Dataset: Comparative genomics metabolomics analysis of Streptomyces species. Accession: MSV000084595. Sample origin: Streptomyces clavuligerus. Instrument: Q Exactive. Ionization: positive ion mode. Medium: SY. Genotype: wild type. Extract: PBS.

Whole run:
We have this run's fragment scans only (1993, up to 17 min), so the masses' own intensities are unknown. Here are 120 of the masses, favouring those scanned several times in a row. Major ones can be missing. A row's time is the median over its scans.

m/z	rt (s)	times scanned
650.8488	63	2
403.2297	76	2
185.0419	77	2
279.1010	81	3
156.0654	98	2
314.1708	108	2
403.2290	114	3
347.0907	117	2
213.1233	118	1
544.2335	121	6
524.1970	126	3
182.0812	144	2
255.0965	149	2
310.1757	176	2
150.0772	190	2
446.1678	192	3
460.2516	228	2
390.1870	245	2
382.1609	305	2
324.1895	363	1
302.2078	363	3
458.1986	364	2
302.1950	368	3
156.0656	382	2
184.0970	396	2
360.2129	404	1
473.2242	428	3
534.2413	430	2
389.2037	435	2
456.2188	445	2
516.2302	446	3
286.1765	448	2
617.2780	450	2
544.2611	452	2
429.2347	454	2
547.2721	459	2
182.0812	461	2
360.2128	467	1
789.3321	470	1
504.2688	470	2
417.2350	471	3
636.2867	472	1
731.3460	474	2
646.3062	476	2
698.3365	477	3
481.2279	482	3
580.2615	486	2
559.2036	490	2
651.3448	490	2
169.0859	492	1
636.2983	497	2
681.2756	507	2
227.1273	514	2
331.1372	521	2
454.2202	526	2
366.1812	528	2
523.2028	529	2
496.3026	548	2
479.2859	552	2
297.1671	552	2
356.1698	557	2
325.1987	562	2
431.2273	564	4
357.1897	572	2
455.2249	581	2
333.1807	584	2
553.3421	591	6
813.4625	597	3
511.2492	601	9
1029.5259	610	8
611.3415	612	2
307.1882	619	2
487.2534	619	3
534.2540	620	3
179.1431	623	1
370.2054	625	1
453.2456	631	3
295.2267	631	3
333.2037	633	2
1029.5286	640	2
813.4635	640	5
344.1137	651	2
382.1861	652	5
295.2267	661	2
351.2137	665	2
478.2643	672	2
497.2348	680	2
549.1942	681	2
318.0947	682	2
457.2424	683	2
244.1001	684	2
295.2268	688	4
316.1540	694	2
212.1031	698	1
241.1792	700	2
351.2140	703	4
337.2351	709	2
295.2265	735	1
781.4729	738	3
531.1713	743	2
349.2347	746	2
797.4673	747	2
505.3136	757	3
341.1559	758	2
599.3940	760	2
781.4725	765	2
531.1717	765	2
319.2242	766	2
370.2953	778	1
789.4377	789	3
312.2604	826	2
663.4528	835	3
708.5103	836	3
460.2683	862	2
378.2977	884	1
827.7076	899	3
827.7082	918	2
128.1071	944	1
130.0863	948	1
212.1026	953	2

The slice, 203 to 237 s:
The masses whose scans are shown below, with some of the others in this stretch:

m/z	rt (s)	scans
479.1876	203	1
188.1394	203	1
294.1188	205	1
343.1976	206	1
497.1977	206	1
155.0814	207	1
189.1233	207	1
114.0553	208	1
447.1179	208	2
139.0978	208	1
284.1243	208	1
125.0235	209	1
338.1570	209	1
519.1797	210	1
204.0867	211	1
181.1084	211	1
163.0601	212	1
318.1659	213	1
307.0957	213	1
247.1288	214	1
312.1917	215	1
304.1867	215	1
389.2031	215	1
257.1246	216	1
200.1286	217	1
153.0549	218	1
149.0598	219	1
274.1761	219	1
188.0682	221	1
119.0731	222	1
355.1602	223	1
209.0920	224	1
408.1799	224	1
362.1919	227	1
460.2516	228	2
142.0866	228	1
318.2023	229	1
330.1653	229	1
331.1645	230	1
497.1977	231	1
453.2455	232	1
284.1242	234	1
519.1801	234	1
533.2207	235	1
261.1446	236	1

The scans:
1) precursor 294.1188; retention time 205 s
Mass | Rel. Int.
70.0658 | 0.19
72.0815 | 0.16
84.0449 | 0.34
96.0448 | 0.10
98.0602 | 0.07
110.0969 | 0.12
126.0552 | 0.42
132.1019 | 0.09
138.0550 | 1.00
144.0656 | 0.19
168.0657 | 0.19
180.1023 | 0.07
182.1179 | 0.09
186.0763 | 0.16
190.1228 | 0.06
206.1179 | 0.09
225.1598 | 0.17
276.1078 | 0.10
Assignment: Tentatively N-Acetylmuramic Acid, CC(=O)NC1C(O)OC(CO)C(O)C1OC(C)C(=O)O (C11H19NO8, [M+H]+). Estimated probability 0.62.
Ranked candidates for C11H19NO8 [M+H]+:
N-Acetylmuramic Acid, CC(=O)NC1C(O)OC(CO)C(O)C1OC(C)C(=O)O 83%
none of these 17%
Peak formulas, by exact mass:
m/z 70.0658 C4H8N+
m/z 72.0815 C4H10N+
m/z 84.0449 C4H6NO+
m/z 96.0448 C5H6NO+
m/z 98.0602 C5H8NO+
m/z 110.0969 C7H12N+
m/z 126.0552 C6H8NO2+
m/z 132.1019 C6H14NO2+
m/z 138.0550 C7H8NO2+
m/z 144.0656 C6H10NO3+
m/z 168.0657 C8H10NO3+
m/z 180.1023 C10H14NO2+
m/z 182.1179 C10H16NO2+
m/z 186.0763 C8H12NO4+
m/z 276.1078 C11H18NO7+

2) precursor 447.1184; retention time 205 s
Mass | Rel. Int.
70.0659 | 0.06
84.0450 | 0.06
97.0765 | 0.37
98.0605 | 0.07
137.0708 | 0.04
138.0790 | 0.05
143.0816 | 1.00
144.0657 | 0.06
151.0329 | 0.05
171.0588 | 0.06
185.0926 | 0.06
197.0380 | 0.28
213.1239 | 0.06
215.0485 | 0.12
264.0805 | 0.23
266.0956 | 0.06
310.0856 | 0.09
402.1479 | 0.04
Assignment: Tentatively Cephamycin C, COC1(NC(=O)CCCC(N)C(=O)O)C(=O)N2C(C(=O)O)=C(COC(N)=O)CSC21 (C16H22N4O9S, [M+H]+). Estimated probability 0.68.
Ranked candidates for C16H22N4O9S [M+H]+:
Cephamycin C, COC1(NC(=O)CCCC(N)C(=O)O)C(=O)N2C(C(=O)O)=C(COC(N)=O)CSC21 68%
none of these 32%
Peak formulas, by exact mass:
m/z 70.0659 C4H8N+
m/z 84.0450 C4H6NO+
m/z 97.0765 C5H9N2+
m/z 98.0605 C5H8NO+
m/z 137.0708 C7H9N2O+
m/z 143.0816 C6H11N2O2+
m/z 144.0657 C6H10NO3+
m/z 151.0329 C7H7N2S+
m/z 171.0588 C7H11N2OS+
m/z 185.0926 C8H13N2O3+
m/z 197.0380 C8H9N2O2S+
m/z 213.1239 C10H17N2O3+
m/z 215.0485 C8H11N2O3S+
m/z 264.0805 C12H14N3O2S+
m/z 266.0956 C12H16N3O2S+
m/z 310.0856 C13H16N3O4S+

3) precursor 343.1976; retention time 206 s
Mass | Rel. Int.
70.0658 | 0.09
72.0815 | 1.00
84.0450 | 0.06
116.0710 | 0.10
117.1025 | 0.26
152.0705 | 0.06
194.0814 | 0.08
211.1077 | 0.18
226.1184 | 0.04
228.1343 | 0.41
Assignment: Tentatively Val-Gln-Pro, CC(C)C(N)C(=O)NC(CCC(N)=O)C(=O)N1CCCC1C(=O)O or a related isomer (C15H26N4O5, [M+H]+). Estimated probability 0.55.
Peak formulas, by exact mass:
m/z 70.0658 C4H8N+
m/z 72.0815 C4H10N+
m/z 84.0450 C4H6NO+
m/z 116.0710 C5H10NO2+
m/z 117.1025 C5H13N2O+
m/z 152.0705 C8H10NO2+
m/z 194.0814 C10H12NO3+
m/z 211.1077 C10H15N2O3+
m/z 226.1184 C10H16N3O3+
m/z 228.1343 C10H18N3O3+

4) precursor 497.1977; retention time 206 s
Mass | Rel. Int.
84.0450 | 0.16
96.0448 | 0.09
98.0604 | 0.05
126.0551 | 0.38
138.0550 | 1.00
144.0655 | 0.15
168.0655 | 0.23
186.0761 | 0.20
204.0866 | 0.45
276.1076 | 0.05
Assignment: [M+H]+ of (NAG)(NAM)-None (C19H32N2O13); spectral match. CC(=O)NC1C(OC2C(CO)OC(O)C(NC(C)=O)C2OC(C)C(=O)O)OC(CO)C(O)C1O.
Peak formulas, by exact mass:
m/z 84.0450 C4H6NO+
m/z 98.0604 C5H8NO+
m/z 126.0551 C6H8NO2+
m/z 138.0550 C7H8NO2+
m/z 144.0655 C6H10NO3+
m/z 168.0655 C8H10NO3+
m/z 186.0761 C8H12NO4+
m/z 204.0866 C8H14NO5+ HexNAc oxonium
m/z 276.1076 C11H18NO7+ (*C1C(CO)OC(O)C(NC(C)=O)C1OC(C)C(=O)O)

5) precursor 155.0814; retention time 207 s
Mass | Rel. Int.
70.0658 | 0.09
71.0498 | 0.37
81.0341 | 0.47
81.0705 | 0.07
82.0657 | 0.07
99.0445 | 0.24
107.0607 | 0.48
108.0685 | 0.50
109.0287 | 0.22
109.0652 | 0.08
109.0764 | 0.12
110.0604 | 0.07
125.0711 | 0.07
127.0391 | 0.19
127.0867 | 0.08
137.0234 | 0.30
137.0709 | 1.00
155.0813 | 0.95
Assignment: Ion C7H11N2O2+, likely [M+H]+ of C7H10N2O2; structure open. This scan alone may not settle the call. Estimated probability 0.88.
Ranked candidates for C7H10N2O2 [M+H]+:
Cyclo-prolylglycine, O=C1NCC(=O)N2CCCC12 22%
3-propylidenepiperazine-2,5-dione, CCC=C1NC(=O)CNC1=O 6%
3-propan-2-ylidenepiperazine-2,5-dione, CC(C)=C1NC(=O)CNC1=O 3%
none of these 69%
Peak formulas, by exact mass:
m/z 70.0658 C4H8N+
m/z 71.0498 C4H7O+
m/z 81.0341 C5H5O+
m/z 81.0705 C6H9+
m/z 82.0657 C5H8N+
m/z 99.0445 C5H7O2+
m/z 107.0607 C6H7N2+
m/z 108.0685 C6H8N2+•
m/z 109.0287 C6H5O2+
m/z 109.0764 C6H9N2+
m/z 110.0604 C6H8NO+
m/z 125.0711 C6H9N2O+
m/z 127.0867 C6H11N2O+
m/z 137.0709 C7H9N2O+
m/z 155.0813 precursor

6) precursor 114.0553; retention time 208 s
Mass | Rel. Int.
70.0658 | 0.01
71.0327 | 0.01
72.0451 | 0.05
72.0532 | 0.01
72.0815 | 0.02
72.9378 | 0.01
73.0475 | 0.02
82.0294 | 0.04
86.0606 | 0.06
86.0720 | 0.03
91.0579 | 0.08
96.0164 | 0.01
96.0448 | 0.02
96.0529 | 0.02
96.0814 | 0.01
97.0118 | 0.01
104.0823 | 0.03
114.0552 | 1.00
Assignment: Ion formula C5H8NO2+; adduct and structure open. May be an in-source fragment.

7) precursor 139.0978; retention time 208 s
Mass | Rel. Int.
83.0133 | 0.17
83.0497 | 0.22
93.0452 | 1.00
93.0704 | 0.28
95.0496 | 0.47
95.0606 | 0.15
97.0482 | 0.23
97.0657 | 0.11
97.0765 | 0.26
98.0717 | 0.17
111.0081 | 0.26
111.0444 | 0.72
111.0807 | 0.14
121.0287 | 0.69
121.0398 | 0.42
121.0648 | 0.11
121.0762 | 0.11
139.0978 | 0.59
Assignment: Ion C6H11N4+, likely [M+H]+ of C6H10N4; structure open.

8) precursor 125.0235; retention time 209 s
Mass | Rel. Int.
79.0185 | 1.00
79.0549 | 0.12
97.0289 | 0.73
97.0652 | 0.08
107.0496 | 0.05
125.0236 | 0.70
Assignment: Ion C6H5O3+, likely [M+H]+ of C6H4O3; structure open. Estimated probability 0.73.
Ranked candidates for C6H4O3 [M+H]+:
2,5-Furandicarboxaldehyde, O=Cc1ccc(C=O)o1 12%
6-oxopyran-3-carbaldehyde, O=Cc1ccc(=O)oc1 4%
2-(5-oxofuran-2-ylidene)acetaldehyde, O=CC=C1C=CC(=O)O1 4%
7,8-dioxabicyclo[4.2.0]octa-1,3,5-trien-2-ol, Oc1cccc2ooc12 3%
none of these 77%
Peak formulas, by exact mass:
m/z 79.0185 C5H3O+
m/z 97.0289 C5H5O2+
m/z 125.0236 precursor

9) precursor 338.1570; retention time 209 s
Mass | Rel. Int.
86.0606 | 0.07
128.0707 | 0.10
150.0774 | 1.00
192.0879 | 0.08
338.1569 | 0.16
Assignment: Ion C13H20N7O4+, likely [M+H]+ of C13H19N7O4; structure open. Estimated probability 0.82.
Peak formulas, by exact mass:
m/z 86.0606 C4H8NO+
m/z 128.0707 C6H10NO2+
m/z 192.0879 C8H10N5O+
m/z 338.1569 precursor

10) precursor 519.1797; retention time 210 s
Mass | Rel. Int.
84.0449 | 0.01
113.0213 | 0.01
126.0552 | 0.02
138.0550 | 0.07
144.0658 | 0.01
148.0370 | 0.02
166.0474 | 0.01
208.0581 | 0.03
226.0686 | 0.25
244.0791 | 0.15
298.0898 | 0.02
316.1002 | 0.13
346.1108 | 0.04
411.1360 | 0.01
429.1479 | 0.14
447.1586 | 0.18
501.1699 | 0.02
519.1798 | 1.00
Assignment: Elutes with scan 4, and the two masses fit one molecule, C19H32N2O13, as [M+H]+ there and [M+Na]+ here. [M+Na]+ of C19H32N2O13, probably (NAG)(NAM)-None, CC(=O)NC1C(OC2C(CO)OC(O)C(NC(C)=O)C2OC(C)C(=O)O)OC(CO)C(O)C1O. Estimated probability 0.75. Likely class: Organooxygen compounds.
Ranked candidates for C19H32N2O13 [M+Na]+:
(NAG)(NAM)-None, CC(=O)NC1C(OC2C(CO)OC(O)C(NC(C)=O)C2OC(C)C(=O)O)OC(CO)C(O)C1O 75%
CC(=O)NC(C=O)C(OC(C)C(=O)O)C(OC1OC(CO)C(O)C(O)C1NC(C)=O)C(O)CO 10%
beta-MurNAc-(1->4)-GlcpNAc, CC(=O)NC1C(O)OC(CO)C(OC2OC(CO)C(O)C(OC(C)C(=O)O)C2NC(C)=O)C1O 3%
none of these 12%
Peak formulas, by exact mass:
m/z 84.0449 C4H6NO+
m/z 113.0213 C3H6NaO3+
m/z 126.0552 C6H8NO2+
m/z 138.0550 C7H8NO2+
m/z 144.0658 C6H10NO3+
m/z 148.0370 C6H7NNaO2+
m/z 166.0474 C6H9NNaO3+
m/z 208.0581 C8H11NNaO4+
m/z 226.0686 C8H13NNaO5+
m/z 244.0791 C8H15NNaO6+
m/z 298.0898 C11H17NNaO7+
m/z 316.1002 C11H19NNaO8+
m/z 346.1108 C12H21NNaO9+
m/z 429.1479 C16H26N2NaO10+
m/z 447.1586 C16H28N2NaO11+
m/z 501.1699 C19H30N2NaO12+
m/z 519.1798 precursor

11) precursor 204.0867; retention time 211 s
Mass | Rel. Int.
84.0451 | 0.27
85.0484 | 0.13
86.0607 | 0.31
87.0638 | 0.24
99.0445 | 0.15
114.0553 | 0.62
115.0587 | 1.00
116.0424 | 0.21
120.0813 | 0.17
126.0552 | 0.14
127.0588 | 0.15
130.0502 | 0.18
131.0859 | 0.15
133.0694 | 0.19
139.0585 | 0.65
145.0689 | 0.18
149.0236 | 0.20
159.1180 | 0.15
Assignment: Ion formula C8H14NO5+; adduct and structure open. This scan alone may not settle the call.

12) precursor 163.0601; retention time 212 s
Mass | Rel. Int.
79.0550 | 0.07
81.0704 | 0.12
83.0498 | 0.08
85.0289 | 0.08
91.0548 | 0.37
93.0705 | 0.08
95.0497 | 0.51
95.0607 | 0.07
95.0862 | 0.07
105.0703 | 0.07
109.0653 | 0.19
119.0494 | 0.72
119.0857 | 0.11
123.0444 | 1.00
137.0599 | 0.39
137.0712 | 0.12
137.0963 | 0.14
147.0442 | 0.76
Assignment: Ion formula C6H11O5+; adduct and structure open. This scan alone may not settle the call. Much of the strong signal is not assigned to this ion.

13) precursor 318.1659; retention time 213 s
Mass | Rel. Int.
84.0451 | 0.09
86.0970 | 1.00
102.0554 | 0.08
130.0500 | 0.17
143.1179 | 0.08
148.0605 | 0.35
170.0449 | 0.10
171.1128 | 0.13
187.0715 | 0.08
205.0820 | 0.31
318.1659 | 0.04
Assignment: Tentatively Leu-Gly-Glu, CC(C)CC(N)C(=O)NCC(=O)NC(CCC(=O)O)C(=O)O or a related isomer (C13H23N3O6, [M+H]+). Estimated probability 0.51.
Peak formulas, by exact mass:
m/z 84.0451 C4H6NO+
m/z 86.0970 C5H12N+
m/z 102.0554 C4H8NO2+
m/z 130.0500 C5H8NO3+
m/z 143.1179 C7H15N2O+
m/z 148.0605 C5H10NO4+
m/z 170.0449 C7H8NO4+
m/z 171.1128 C8H15N2O2+
m/z 187.0715 C7H11N2O4+
m/z 205.0820 C7H13N2O5+
m/z 318.1659 precursor

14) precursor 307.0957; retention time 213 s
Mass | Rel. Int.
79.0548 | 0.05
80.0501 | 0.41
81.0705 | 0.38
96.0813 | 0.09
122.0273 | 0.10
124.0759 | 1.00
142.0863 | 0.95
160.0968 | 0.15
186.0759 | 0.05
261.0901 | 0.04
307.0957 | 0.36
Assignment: Ion C11H19N2O6S+, likely [M+H]+ of C11H18N2O6S; structure open. Estimated probability 0.87.
Peak formulas, by exact mass:
m/z 79.0548 C6H7+
m/z 80.0501 C5H6N+
m/z 81.0705 C6H9+
m/z 96.0813 C6H10N+
m/z 122.0273 C3H8NO2S+
m/z 124.0759 C7H10NO+
m/z 142.0863 C7H12NO2+
m/z 160.0968 C7H14NO3+
m/z 186.0759 C8H12NO4+
m/z 261.0901 C10H17N2O4S+
m/z 307.0957 precursor

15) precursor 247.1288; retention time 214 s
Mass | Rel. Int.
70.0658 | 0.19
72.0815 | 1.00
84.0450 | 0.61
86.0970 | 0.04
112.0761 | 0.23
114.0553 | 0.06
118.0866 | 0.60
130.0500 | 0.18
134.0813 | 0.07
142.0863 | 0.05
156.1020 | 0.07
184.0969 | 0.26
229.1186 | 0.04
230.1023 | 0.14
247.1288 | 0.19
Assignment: Tentatively gamma-glutamylvaline, CC(C)C(NC(=O)CCC(N)C(=O)O)C(=O)O (C10H18N2O5, [M+H]+). Estimated probability 0.60. Likely class: Carboxylic acids and derivatives.
Ranked candidates for C10H18N2O5 [M+H]+:
gamma-glutamylvaline, CC(C)C(NC(=O)CCC(N)C(=O)O)C(=O)O 60%
2-amino-5-[[(1S)-1-carboxybutyl]amino]-5-oxopentanoic acid, CCCC(NC(=O)CCC(N)C(=O)O)C(=O)O 4%
none of these 36%
Peak formulas, by exact mass:
m/z 70.0658 C4H8N+
m/z 72.0815 C4H10N+
m/z 84.0450 C4H6NO+
m/z 86.0970 C5H12N+
m/z 112.0761 C6H10NO+
m/z 114.0553 C5H8NO2+
m/z 118.0866 C5H12NO2+
m/z 130.0500 C5H8NO3+
m/z 134.0813 C5H12NO3+
m/z 142.0863 C7H12NO2+
m/z 156.1020 C8H14NO2+
m/z 184.0969 C9H14NO3+
m/z 229.1186 C10H17N2O4+
m/z 230.1023 C10H16NO5+
m/z 247.1288 precursor

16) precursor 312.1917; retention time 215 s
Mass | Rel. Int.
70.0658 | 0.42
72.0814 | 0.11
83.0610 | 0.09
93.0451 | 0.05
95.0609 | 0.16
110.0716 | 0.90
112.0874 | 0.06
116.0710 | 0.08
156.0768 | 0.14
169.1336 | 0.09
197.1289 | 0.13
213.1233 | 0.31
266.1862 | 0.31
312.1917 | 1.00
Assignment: Ion C15H26N3O4+, likely [M+H]+ of C15H25N3O4; structure open. Estimated probability 0.79.
Ranked candidates for C15H25N3O4 [M+H]+:
O=C(CCCCCCCCO)NC(Cc1cnc[nH]1)C(=O)O (in silico) 10%
CCCCCCCC(O)C(=O)NC(Cc1cnc[nH]1)C(=O)O (in silico) 7%
CCCCCC1OC(O)CC1n1cnc(CC(N)C(=O)O)c1 4%
none of these 79%
Peak formulas, by exact mass:
m/z 70.0658 C4H8N+
m/z 72.0814 C4H10N+
m/z 83.0610 C4H7N2+
m/z 93.0451 C5H5N2+
m/z 95.0609 C5H7N2+
m/z 110.0716 C5H8N3+
m/z 112.0874 C5H10N3+
m/z 116.0710 C5H10NO2+
m/z 156.0768 C6H10N3O2+
m/z 169.1336 C9H17N2O+
m/z 197.1289 C10H17N2O2+
m/z 213.1233 C10H17N2O3+
m/z 266.1862 C14H24N3O2+
m/z 312.1917 precursor

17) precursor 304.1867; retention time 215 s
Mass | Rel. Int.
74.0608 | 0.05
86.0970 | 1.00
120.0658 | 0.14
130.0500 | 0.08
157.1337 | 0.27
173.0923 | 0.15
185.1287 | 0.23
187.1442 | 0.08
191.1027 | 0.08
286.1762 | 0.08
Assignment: Ion C13H26N3O5+, likely [M+H]+ of C13H25N3O5; structure open. Estimated probability 0.97. Likely class: Polypeptides.
Ranked candidates for C13H25N3O5 [M+H]+:
Ile-Ala-Thr, CCC(C)C(N)C(=O)NC(C)C(=O)NC(C(=O)O)C(C)O 23%
Ile-Thr-Ala, CCC(C)C(N)C(=O)NC(C(=O)NC(C)C(=O)O)C(C)O 4%
none of these 73%
Peak formulas, by exact mass:
m/z 74.0608 C3H8NO+
m/z 86.0970 C5H12N+
m/z 120.0658 C4H10NO3+
m/z 130.0500 C5H8NO3+
m/z 157.1337 C8H17N2O+
m/z 173.0923 C7H13N2O3+
m/z 185.1287 C9H17N2O2+
m/z 187.1442 C9H19N2O2+
m/z 191.1027 C7H15N2O4+
m/z 286.1762 C13H24N3O4+

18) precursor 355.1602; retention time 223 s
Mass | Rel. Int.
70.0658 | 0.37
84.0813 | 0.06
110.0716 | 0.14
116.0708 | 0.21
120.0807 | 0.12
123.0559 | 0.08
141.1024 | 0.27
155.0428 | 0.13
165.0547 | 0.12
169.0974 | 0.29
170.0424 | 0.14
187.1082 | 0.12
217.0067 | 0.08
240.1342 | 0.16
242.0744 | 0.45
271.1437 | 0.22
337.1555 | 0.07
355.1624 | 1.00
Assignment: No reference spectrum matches. No confident formula. Small ions: 169.0974 C8H13N2O2+, 141.1024 C7H13N2O+, 123.0559 C6H7N2O+, 120.0807 C8H10N+, 116.0708 C5H10NO2+, 110.0716 C5H8N3+, 84.0813 C5H10N+. Often a marker: 120.0807 (phenylalanine immonium), 110.0716 (histidine immonium); isomers are possible.

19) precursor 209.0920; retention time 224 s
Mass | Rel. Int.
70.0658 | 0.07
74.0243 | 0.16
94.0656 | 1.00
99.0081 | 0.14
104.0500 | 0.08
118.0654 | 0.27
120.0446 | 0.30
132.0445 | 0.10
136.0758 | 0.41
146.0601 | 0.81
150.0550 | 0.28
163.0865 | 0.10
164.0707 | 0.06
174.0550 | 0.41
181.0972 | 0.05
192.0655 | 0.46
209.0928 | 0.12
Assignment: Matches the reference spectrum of Kynurenine. Formula C10H12N2O3, ion [M+H]+, structure Nc1ccccc1C(=O)CC(N)C(=O)O.
Peak formulas, by exact mass:
m/z 74.0243 C2H4NO2+
m/z 94.0656 C6H8N+ (*c1ccccc1N)
m/z 99.0081 C4H3O3+
m/z 104.0500 C7H6N+
m/z 118.0654 C8H8N+
m/z 120.0446 C7H6NO+ (*C(=O)c1ccccc1N)
m/z 132.0445 C8H6NO+
m/z 136.0758 C8H10NO+ (*CC(=O)c1ccccc1N)
m/z 146.0601 C9H8NO+
m/z 150.0550 C8H8NO2+
m/z 163.0865 C9H11N2O+
m/z 164.0707 C9H10NO2+
m/z 174.0550 C10H8NO2+
m/z 192.0655 C10H10NO3+
m/z 209.0928 precursor

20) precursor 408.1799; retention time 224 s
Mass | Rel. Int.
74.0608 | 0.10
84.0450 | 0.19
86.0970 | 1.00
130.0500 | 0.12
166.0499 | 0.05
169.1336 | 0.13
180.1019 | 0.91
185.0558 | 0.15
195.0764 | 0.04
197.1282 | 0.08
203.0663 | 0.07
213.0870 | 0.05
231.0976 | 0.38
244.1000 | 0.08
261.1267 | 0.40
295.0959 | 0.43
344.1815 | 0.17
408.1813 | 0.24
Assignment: Ion C16H30N3O7S+, likely [M+H]+ of C16H29N3O7S; structure open. Estimated probability 0.99.
Peak formulas, by exact mass:
m/z 74.0608 C3H8NO+
m/z 84.0450 C4H6NO+
m/z 86.0970 C5H12N+
m/z 130.0500 C5H8NO3+
m/z 166.0499 C8H8NO3+
m/z 169.1336 C9H17N2O+
m/z 180.1019 C10H14NO2+
m/z 185.0558 C7H9N2O4+
m/z 195.0764 C9H11N2O3+
m/z 197.1282 C10H17N2O2+
m/z 203.0663 C7H11N2O5+
m/z 213.0870 C9H13N2O4+
m/z 231.0976 C9H15N2O5+
m/z 244.1000 C11H18NO3S+
m/z 261.1267 C11H21N2O3S+
m/z 295.0959 C10H19N2O6S+
m/z 344.1815 C15H26N3O6+
m/z 408.1813 precursor

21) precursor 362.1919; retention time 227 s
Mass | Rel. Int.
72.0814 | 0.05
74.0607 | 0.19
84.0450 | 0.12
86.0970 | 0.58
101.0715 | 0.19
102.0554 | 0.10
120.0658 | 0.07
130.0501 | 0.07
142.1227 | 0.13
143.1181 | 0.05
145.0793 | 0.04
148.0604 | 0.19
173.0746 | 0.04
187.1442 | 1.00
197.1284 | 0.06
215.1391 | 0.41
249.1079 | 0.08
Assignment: Ion C15H28N3O7+, likely [M+H]+ of C15H27N3O7; structure open. Estimated probability 0.98.
Ranked candidates for C15H27N3O7 [M+H]+:
Leu-Thr-Glu, CC(C)CC(N)C(=O)NC(C(=O)NC(CCC(=O)O)C(=O)O)C(C)O 12%
Ile-Thr-Glu, CCC(C)C(N)C(=O)NC(C(=O)NC(CCC(=O)O)C(=O)O)C(C)O 9%
none of these 79%
Peak formulas, by exact mass:
m/z 72.0814 C4H10N+
m/z 74.0607 C3H8NO+
m/z 84.0450 C4H6NO+
m/z 86.0970 C5H12N+
m/z 101.0715 C4H9N2O+
m/z 102.0554 C4H8NO2+
m/z 120.0658 C4H10NO3+
m/z 130.0501 C5H8NO3+
m/z 142.1227 C8H16NO+
m/z 143.1181 C7H15N2O+
m/z 148.0604 C5H10NO4+
m/z 187.1442 C9H19N2O2+
m/z 197.1284 C10H17N2O2+
m/z 215.1391 C10H19N2O3+
m/z 249.1079 C9H17N2O6+

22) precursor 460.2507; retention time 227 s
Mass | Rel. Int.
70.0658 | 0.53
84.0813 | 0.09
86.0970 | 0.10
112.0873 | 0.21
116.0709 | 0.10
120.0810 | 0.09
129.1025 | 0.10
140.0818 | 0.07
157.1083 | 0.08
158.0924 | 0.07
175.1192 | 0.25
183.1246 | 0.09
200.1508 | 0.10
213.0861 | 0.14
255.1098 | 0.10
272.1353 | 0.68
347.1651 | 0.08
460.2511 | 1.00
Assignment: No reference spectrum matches. No confident formula. Small ions: 158.0924 C6H12N3O2+, 157.1083 C6H13N4O+, 140.0818 C6H10N3O+, 129.1025 C6H13N2O+, 120.0810 C8H10N+, 116.0709 C5H10NO2+, 112.0873 C5H10N3+, 86.0970 C5H12N+, 84.0813 C5H10N+. Often a marker: 86.0970 (leucine or isoleucine immonium); isomers are possible.

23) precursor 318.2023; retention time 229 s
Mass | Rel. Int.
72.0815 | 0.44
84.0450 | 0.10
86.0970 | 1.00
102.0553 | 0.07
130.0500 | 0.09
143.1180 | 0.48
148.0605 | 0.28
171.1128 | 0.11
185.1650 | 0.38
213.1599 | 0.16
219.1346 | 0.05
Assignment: Ion C14H28N3O5+, likely [M+H]+ of C14H27N3O5; structure open. Estimated probability 0.97. Likely class: Polypeptides.
Ranked candidates for C14H27N3O5 [M+H]+:
Val-Ile-Ser, CCC(C)C(NC(=O)C(N)C(C)C)C(=O)NC(CO)C(=O)O 13%
Val-Leu-Ser, CC(C)CC(NC(=O)C(N)C(C)C)C(=O)NC(CO)C(=O)O 6%
Ile-Val-Ser, CCC(C)C(N)C(=O)NC(C(=O)NC(CO)C(=O)O)C(C)C 6%
Leu-Val-Ser, CC(C)CC(N)C(=O)NC(C(=O)NC(CO)C(=O)O)C(C)C 3%
none of these 72%
Peak formulas, by exact mass:
m/z 72.0815 C4H10N+
m/z 84.0450 C4H6NO+
m/z 86.0970 C5H12N+
m/z 102.0553 C4H8NO2+
m/z 130.0500 C5H8NO3+
m/z 143.1180 C7H15N2O+
m/z 148.0605 C5H10NO4+
m/z 171.1128 C8H15N2O2+
m/z 185.1650 C10H21N2O+
m/z 213.1599 C11H21N2O2+
m/z 219.1346 C9H19N2O4+

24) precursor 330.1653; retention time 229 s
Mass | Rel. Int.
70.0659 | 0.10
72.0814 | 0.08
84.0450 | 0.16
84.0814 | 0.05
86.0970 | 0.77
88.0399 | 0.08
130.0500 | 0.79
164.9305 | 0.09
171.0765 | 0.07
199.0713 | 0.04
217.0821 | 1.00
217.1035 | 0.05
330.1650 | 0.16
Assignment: Ion formula C14H24N3O6+; adduct and structure open. Estimated probability 1.00.
Peak formulas, by exact mass:
m/z 70.0659 C4H8N+
m/z 72.0814 C4H10N+
m/z 84.0450 C4H6NO+
m/z 84.0814 C5H10N+
m/z 86.0970 C5H12N+
m/z 88.0399 C3H6NO2+
m/z 130.0500 C5H8NO3+
m/z 171.0765 C7H11N2O3+
m/z 199.0713 C8H11N2O4+
m/z 217.0821 C8H13N2O5+
m/z 330.1650 precursor

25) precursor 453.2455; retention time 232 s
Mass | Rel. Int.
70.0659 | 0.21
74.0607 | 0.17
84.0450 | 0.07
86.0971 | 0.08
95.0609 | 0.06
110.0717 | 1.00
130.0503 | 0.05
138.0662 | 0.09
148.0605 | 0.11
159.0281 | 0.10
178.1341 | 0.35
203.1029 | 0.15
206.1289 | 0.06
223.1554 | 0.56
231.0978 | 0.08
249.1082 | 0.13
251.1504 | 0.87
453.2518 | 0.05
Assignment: Ion C20H33N6O6+, likely [M+H]+ of C20H32N6O6; structure open. Estimated probability 0.95.
Peak formulas, by exact mass:
m/z 70.0659 C4H8N+
m/z 74.0607 C3H8NO+
m/z 84.0450 C4H6NO+
m/z 86.0971 C5H12N+
m/z 95.0609 C5H7N2+
m/z 110.0717 C5H8N3+
m/z 130.0503 C5H8NO3+
m/z 138.0662 C6H8N3O+
m/z 148.0605 C5H10NO4+
m/z 178.1341 C10H16N3+
m/z 203.1029 C8H15N2O4+
m/z 206.1289 C11H16N3O+
m/z 231.0978 C9H15N2O5+
m/z 249.1082 C9H17N2O6+
m/z 453.2518 precursor

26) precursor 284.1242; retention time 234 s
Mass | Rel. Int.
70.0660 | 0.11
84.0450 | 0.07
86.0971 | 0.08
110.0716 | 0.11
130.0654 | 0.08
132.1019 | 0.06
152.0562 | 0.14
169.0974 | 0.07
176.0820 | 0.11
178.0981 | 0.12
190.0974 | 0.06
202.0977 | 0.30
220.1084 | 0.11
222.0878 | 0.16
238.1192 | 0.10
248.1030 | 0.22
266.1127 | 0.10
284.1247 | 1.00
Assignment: Ion C12H18N3O5+, likely [M+H]+ of C12H17N3O5; structure open. Estimated probability 0.72.
Peak formulas, by exact mass:
m/z 70.0660 C4H8N+
m/z 84.0450 C4H6NO+
m/z 86.0971 C5H12N+
m/z 110.0716 C5H8N3+
m/z 130.0654 C9H8N+
m/z 132.1019 C6H14NO2+
m/z 152.0562 C4H10NO5+
m/z 169.0974 C8H13N2O2+
m/z 176.0820 C9H10N3O+
m/z 178.0981 C9H12N3O+
m/z 190.0974 C10H12N3O+
m/z 202.0977 C11H12N3O+
m/z 220.1084 C11H14N3O2+
m/z 222.0878 C10H12N3O3+
m/z 238.1192 C11H16N3O3+
m/z 248.1030 C12H14N3O3+
m/z 284.1247 precursor

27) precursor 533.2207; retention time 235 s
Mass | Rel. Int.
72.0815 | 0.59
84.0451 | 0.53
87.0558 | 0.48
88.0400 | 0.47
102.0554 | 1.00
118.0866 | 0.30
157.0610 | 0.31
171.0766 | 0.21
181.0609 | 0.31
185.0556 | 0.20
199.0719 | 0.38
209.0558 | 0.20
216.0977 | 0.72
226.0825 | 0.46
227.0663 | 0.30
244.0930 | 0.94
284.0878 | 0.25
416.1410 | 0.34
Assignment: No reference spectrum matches. No confident formula. Small ions: 171.0766 C7H11N2O3+, 157.0610 C6H9N2O3+, 118.0866 C5H12NO2+, 102.0554 C4H8NO2+, 88.0400 C3H6NO2+, 87.0558 C3H7N2O+, 84.0451 C4H6NO+, 72.0815 C4H10N+. Often a marker: 84.0451 (glutamate or glutamine fragment); isomers are possible.

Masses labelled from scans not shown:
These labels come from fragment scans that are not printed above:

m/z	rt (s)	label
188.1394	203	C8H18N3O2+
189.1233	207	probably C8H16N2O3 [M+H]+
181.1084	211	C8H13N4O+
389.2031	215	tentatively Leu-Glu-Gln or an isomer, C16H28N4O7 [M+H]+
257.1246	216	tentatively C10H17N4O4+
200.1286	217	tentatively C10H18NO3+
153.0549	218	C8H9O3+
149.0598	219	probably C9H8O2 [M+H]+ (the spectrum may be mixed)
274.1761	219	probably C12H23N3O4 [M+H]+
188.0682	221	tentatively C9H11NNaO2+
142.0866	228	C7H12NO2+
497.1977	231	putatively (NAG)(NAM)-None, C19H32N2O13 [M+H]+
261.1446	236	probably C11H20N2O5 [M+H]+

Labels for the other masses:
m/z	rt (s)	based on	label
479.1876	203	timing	probably [M+H-H2O]+ of the molecule that gives 497.1977 (putatively (NAG)(NAM)-None)
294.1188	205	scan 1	tentatively N-Acetylmuramic Acid, C11H19NO8 [M+H]+
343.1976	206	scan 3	tentatively Val-Gln-Pro or an isomer, C15H26N4O5 [M+H]+
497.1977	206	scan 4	putatively (NAG)(NAM)-None, C19H32N2O13 [M+H]+
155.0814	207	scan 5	probably C7H10N2O2 [M+H]+
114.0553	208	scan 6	probably C5H8NO2+
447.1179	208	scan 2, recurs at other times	tentatively Cephamycin C, C16H22N4O9S [M+H]+ (perhaps background, or a peak's tail)
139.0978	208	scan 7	probably C6H10N4 [M+H]+
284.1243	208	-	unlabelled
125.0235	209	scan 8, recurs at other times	probably C6H4O3 [M+H]+ (perhaps background, or a peak's tail)
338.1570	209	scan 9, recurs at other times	probably C13H19N7O4 [M+H]+ (perhaps background, or a peak's tail)
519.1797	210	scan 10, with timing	probably [M+Na]+ of the molecule that gives 497.1977 (putatively (NAG)(NAM)-None)
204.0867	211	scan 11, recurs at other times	probably C8H14NO5+ (perhaps background, or a peak's tail)
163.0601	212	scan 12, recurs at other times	probably C6H11O5+ (the spectrum may be mixed) (perhaps background, or a peak's tail)
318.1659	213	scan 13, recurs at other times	tentatively Leu-Gly-Glu or an isomer, C13H23N3O6 [M+H]+ (perhaps background, or a peak's tail)
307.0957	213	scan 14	probably C11H18N2O6S [M+H]+
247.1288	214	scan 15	tentatively gamma-glutamylvaline, C10H18N2O5 [M+H]+
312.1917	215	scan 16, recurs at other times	probably C15H25N3O4 [M+H]+ (perhaps background, or a peak's tail)
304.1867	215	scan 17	probably C13H25N3O5 [M+H]+
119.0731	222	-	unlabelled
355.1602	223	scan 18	unlabelled
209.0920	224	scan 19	putatively Kynurenine, C10H12N2O3 [M+H]+
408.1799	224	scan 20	probably C16H29N3O7S [M+H]+
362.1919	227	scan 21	probably C15H27N3O7 [M+H]+
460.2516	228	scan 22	unlabelled
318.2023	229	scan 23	probably C14H27N3O5 [M+H]+
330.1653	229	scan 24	C14H24N3O6+
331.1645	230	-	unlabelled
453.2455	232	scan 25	probably C20H32N6O6 [M+H]+
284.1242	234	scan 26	probably C12H17N3O5 [M+H]+
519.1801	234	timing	probably [M+Na]+ of the molecule that gives 497.1977 (putatively (NAG)(NAM)-None)
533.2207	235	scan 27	unlabelled

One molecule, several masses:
- At 206 s, 3 masses probably come from one molecule, putatively (NAG)(NAM)-None (C19H32N2O13): 497.1977 [M+H]+, 519.1797 [M+Na]+ and 479.1876 [M+H-H2O]+.
- At 231 s, 2 masses probably come from one molecule, putatively (NAG)(NAM)-None (C19H32N2O13): 497.1977 [M+H]+ and 519.1801 [M+Na]+.